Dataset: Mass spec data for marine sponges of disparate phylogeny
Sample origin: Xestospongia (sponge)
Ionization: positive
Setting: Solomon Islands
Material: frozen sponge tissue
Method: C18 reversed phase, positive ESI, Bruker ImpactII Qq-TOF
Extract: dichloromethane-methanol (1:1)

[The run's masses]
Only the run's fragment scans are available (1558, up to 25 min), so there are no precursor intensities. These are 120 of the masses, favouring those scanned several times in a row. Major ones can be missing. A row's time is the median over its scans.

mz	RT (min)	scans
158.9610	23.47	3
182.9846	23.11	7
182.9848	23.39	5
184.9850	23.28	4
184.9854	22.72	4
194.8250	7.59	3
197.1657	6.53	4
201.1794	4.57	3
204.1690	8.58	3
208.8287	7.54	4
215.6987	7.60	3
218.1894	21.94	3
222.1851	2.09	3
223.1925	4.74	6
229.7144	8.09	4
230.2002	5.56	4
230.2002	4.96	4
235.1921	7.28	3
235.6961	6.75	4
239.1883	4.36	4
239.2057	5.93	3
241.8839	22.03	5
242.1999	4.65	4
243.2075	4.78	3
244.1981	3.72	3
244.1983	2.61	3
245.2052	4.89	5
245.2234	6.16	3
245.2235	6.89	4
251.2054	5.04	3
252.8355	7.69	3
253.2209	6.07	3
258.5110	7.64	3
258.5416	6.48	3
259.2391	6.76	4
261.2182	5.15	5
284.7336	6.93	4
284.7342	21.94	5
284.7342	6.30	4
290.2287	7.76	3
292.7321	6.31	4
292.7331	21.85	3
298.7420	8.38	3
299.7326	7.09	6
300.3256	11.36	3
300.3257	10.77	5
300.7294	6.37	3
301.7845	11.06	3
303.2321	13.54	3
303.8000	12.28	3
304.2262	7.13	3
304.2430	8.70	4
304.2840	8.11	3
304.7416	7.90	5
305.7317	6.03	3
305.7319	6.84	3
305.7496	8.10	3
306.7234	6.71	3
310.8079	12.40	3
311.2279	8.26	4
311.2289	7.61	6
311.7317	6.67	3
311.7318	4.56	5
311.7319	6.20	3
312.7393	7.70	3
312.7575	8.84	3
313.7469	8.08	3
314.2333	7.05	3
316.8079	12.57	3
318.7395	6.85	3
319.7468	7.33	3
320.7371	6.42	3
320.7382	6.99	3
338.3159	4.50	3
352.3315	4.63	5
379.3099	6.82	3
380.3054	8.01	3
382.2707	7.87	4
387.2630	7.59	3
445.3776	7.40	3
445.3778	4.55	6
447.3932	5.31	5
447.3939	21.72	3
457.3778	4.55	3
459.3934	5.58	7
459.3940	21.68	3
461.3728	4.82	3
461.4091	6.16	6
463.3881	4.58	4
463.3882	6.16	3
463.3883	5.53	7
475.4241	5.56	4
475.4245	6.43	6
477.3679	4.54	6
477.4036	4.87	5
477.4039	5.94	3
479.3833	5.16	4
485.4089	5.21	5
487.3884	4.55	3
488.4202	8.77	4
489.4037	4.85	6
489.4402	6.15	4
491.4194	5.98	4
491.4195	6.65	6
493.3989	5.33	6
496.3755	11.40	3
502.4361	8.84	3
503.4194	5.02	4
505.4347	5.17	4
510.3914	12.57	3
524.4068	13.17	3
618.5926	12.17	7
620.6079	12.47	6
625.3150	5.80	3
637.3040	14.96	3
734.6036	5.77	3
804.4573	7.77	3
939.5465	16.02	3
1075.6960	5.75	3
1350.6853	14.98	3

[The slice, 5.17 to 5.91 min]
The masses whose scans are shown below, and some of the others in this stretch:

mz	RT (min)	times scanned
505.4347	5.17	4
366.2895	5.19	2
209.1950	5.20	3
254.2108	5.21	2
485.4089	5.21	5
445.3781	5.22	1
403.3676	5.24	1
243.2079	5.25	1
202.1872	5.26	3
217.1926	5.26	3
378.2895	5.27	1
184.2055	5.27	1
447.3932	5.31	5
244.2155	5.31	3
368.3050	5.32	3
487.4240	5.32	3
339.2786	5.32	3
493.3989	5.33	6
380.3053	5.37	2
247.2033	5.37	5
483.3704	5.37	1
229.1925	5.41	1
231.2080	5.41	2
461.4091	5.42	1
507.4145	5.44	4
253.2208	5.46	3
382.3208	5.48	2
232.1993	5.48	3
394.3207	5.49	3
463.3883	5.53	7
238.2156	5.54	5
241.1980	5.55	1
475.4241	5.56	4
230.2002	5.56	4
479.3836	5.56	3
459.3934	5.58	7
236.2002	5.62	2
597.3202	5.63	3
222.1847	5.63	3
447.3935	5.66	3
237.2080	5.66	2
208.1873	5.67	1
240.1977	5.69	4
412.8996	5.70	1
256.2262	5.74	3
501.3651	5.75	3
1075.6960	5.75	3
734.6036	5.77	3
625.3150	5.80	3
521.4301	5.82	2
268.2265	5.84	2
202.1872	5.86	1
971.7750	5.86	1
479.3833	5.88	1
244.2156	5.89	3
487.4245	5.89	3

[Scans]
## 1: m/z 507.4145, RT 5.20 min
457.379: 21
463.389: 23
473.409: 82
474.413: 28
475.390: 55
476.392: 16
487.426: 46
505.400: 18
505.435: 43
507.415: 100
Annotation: Likely formula C30H54N2O4 ([M+H]+, ion C30H55N2O4+).

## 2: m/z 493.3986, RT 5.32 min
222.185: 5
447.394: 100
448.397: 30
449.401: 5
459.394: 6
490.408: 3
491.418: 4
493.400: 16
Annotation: Likely formula C29H52N2O4 ([M+H]+, ion C29H53N2O4+).
Fragment ions:
m/z 493.400 C29H53N2O4+ (precursor)
m/z 447.394 C28H51N2O2+ (loss of CH2O2)
m/z 222.185 C14H24NO+

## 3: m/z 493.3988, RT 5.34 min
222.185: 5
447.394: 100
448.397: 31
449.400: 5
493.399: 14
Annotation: Likely formula C29H52N2O4 ([M+H]+, ion C29H53N2O4+).
Fragment ions:
m/z 493.399 C29H53N2O4+ (precursor)
m/z 447.394 C28H51N2O2+ (loss of CH2O2)
m/z 222.185 C14H24NO+

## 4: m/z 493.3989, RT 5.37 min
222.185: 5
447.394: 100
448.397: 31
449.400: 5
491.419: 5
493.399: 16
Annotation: Likely formula C29H52N2O4 ([M+H]+, ion C29H53N2O4+).
Fragment ions:
m/z 493.399 C29H53N2O4+ (precursor)
m/z 447.394 C28H51N2O2+ (loss of CH2O2)
m/z 222.185 C14H24NO+

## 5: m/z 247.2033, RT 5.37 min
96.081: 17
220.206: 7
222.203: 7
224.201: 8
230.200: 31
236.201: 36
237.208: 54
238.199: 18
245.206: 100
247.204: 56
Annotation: No annotation.

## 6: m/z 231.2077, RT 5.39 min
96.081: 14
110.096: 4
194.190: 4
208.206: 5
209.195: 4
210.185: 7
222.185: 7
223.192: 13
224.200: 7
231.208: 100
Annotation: Not annotated.

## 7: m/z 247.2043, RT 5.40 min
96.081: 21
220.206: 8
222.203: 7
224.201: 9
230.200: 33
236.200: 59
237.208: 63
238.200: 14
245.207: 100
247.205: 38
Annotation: Unassigned.

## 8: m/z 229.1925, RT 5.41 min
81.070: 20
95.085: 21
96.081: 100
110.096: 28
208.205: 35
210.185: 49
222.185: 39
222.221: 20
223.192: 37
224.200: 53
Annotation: By mass alone: 110.096 C7H12N+, 96.081 C6H10N+, 95.085 C7H11+, 81.070 C6H9+.

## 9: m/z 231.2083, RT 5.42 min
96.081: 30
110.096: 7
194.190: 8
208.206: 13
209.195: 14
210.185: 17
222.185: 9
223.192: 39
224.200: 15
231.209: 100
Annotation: No confident match or formula.

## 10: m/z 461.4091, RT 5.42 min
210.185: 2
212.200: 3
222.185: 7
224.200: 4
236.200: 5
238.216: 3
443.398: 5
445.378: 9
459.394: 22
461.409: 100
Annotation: Composition C29H53N2O2+; not identified further.
Fragment ions:
m/z 461.409 C29H53N2O2+ (precursor)
m/z 445.378 C28H49N2O2+ (loss of CH4)
m/z 443.398 C29H51N2O+ (loss of H2O)
m/z 238.216 C15H28NO+
m/z 236.200 C15H26NO+
m/z 224.200 C14H26NO+
m/z 222.185 C14H24NO+
m/z 212.200 C13H26NO+
m/z 210.185 C13H24NO+

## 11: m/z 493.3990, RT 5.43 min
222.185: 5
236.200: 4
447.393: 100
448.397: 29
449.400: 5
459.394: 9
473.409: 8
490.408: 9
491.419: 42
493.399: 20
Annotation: Likely formula C29H52N2O4 ([M+H]+, ion C29H53N2O4+).
Fragment ions:
m/z 493.399 C29H53N2O4+ (precursor)
m/z 447.393 C28H51N2O2+ (loss of CH2O2)
m/z 222.185 C14H24NO+

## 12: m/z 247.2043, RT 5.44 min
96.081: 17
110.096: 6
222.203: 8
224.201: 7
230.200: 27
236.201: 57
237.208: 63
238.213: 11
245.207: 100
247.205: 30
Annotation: Unknown.

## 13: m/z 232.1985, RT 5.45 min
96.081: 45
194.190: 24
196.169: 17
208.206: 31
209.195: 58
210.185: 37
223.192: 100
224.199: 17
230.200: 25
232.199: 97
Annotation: No confident match or formula.

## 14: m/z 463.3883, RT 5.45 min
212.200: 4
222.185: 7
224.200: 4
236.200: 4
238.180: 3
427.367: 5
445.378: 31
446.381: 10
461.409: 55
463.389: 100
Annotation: Likely formula C28H50N2O3 ([M+H]+, ion C28H51N2O3+).

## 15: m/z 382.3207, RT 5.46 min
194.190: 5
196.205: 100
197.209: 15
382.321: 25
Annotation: Best ion formula, uncertain: C25H40N3+.
Fragment ions:
m/z 382.321 C25H40N3+ (precursor)
m/z 196.205 C13H26N+ (loss of C12H14N2)
m/z 194.190 C13H24N+ (loss of C12H16N2)

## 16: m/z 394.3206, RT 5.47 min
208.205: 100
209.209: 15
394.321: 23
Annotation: Candidate ion formulas, none certain: C26H40N3+ 0.51.

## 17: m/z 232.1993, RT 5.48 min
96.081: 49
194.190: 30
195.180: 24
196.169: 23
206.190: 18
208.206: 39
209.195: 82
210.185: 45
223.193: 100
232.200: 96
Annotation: Not annotated.

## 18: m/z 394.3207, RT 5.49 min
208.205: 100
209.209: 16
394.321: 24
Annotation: Candidate ion formulas, none certain: C26H40N3+ 0.59.

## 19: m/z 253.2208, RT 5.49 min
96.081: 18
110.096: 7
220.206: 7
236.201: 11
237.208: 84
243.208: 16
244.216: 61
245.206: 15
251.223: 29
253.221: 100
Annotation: Unknown.

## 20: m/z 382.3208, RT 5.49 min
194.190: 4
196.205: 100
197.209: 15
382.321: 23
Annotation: Best ion formula, uncertain: C25H40N3+.
Fragment ions:
m/z 382.321 C25H40N3+ (precursor)
m/z 196.205 C13H26N+ (loss of C12H14N2)
m/z 194.190 C13H24N+ (loss of C12H16N2)

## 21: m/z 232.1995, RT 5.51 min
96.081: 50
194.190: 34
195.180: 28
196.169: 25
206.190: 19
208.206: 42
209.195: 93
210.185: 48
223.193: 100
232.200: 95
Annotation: Not annotated.

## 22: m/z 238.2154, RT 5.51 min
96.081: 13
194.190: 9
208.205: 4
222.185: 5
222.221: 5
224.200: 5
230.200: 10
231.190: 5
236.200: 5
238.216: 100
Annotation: Likely formula C15H27NO ([M+H]+, ion C15H28NO+).
Fragment ions:
m/z 238.216 C15H28NO+ (precursor)
m/z 224.200 C14H26NO+ (loss of CH2)
m/z 222.185 C14H24NO+ (loss of CH4)
m/z 208.205 C14H26N+ (loss of CH2O)
m/z 194.190 C13H24N+ (loss of C2H4O)
m/z 96.081 C6H10N+ (loss of C9H18O)

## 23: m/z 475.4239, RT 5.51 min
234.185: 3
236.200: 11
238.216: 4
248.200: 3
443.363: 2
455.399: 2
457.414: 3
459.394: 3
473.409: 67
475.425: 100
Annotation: Likely formula C30H54N2O2 ([M+H]+, ion C30H55N2O2+).

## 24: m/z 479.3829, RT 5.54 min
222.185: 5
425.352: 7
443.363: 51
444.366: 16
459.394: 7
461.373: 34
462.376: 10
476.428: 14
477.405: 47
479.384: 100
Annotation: Likely formula C28H50N2O4 ([M+H]+, ion C28H51N2O4+).

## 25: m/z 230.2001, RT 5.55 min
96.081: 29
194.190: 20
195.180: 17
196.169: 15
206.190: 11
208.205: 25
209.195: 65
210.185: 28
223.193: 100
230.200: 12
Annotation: No confident match or formula.

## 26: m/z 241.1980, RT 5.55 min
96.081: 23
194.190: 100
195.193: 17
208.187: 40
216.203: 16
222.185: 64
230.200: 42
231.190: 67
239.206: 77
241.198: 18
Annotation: Unknown.

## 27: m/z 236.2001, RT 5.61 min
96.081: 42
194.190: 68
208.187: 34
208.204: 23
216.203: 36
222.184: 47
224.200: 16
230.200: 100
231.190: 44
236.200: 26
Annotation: Likely formula C15H25NO ([M+H]+, ion C15H26NO+). This scan alone may not settle the call.
Fragment ions:
m/z 236.200 C15H26NO+ (precursor)
m/z 222.184 C14H24NO+ (loss of CH2)
m/z 208.204 C14H26N+ (loss of CO)
m/z 194.190 C13H24N+ (loss of C2H2O)
m/z 96.081 C6H10N+ (loss of C9H16O)

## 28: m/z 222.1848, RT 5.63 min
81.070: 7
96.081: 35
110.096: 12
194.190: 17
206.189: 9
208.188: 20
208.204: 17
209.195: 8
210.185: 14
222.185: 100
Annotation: Likely formula C14H23NO ([M+H]+, ion C14H24NO+).
Fragment ions:
m/z 222.185 C14H24NO+ (precursor)
m/z 194.190 C13H24N+ (loss of CO)
m/z 110.096 C7H12N+ (loss of C7H12O)
m/z 96.081 C6H10N+ (loss of C8H14O)
m/z 81.070 C6H9+ (loss of C8H15NO)

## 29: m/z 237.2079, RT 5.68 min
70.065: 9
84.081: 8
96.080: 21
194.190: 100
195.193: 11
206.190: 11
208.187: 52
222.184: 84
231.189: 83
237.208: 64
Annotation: By mass alone: 96.080 C6H10N+, 84.081 C5H10N+, 70.065 C4H8N+.

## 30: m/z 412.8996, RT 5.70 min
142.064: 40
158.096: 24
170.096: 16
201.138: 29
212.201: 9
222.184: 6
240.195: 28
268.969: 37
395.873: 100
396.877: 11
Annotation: Mass differences fit NH3 to 395.873. By mass alone: 170.096 C12H12N+, 158.096 C11H12N+.

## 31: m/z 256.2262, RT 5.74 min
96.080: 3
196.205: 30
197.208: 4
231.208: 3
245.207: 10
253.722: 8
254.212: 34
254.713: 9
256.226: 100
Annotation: Best ion formula, uncertain: C15H30NO2+.

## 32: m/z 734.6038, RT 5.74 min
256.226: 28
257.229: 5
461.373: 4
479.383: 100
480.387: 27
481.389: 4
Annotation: Candidate ion formulas, none certain: C41H85NO7P+ 0.63. If right, neutral C41H84NO7P, [M+H]+. Under C41H85NO7P+: peaks explained: 479.383 C26H56O5P+, 256.226 C15H30NO2+.

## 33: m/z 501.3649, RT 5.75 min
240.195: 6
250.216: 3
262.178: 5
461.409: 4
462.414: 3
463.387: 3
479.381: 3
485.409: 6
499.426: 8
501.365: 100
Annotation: Best ion formula, uncertain: C28H50N2NaO4+. This ion alone may not settle the call.

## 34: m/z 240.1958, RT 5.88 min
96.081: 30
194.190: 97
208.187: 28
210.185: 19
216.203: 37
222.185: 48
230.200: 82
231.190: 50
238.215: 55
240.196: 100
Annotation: Best ion formula, uncertain: C14H26NO2+.

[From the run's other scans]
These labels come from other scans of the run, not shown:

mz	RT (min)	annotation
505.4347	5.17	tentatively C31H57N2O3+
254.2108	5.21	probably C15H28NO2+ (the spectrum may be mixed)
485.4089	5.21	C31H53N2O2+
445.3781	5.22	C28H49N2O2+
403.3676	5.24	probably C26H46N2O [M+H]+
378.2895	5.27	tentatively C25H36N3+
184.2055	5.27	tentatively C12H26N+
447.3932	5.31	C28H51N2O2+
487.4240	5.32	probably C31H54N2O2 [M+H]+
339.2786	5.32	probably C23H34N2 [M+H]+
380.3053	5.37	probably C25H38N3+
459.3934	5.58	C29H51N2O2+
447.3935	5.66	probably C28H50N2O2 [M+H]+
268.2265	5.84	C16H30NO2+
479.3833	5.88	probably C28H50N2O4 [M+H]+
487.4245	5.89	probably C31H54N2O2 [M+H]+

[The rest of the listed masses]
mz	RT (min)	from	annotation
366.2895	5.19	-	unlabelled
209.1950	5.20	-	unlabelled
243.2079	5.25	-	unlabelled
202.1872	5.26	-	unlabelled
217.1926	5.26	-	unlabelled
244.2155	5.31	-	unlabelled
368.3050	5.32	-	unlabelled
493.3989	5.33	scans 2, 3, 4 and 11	probably C29H52N2O4 [M+H]+
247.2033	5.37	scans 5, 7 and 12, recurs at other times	unlabelled (perhaps background, or a peak's tail)
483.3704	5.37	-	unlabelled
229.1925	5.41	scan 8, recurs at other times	unlabelled (perhaps background, or a peak's tail)
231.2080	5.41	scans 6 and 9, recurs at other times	unlabelled (perhaps background, or a peak's tail)
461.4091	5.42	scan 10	C29H53N2O2+
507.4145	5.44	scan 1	probably C30H54N2O4 [M+H]+
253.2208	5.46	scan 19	unlabelled
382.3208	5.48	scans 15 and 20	tentatively C25H40N3+
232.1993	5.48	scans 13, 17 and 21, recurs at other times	unlabelled (perhaps background, or a peak's tail)
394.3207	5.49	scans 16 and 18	unlabelled
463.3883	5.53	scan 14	probably C28H50N2O3 [M+H]+
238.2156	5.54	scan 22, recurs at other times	probably C15H27NO [M+H]+ (perhaps background, or a peak's tail)
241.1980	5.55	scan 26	unlabelled
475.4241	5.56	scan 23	probably C30H54N2O2 [M+H]+
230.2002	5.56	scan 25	unlabelled
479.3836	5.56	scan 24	probably C28H50N2O4 [M+H]+
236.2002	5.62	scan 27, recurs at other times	probably C15H25NO [M+H]+ (perhaps background, or a peak's tail)
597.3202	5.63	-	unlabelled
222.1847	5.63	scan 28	probably C14H23NO [M+H]+
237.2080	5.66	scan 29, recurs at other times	unlabelled (perhaps background, or a peak's tail)
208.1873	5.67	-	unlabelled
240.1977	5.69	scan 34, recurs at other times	tentatively C14H26NO2+ (perhaps background, or a peak's tail)
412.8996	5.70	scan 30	unlabelled
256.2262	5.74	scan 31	tentatively C15H30NO2+
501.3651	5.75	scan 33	tentatively C28H50N2NaO4+
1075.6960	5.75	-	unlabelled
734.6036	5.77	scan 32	unlabelled
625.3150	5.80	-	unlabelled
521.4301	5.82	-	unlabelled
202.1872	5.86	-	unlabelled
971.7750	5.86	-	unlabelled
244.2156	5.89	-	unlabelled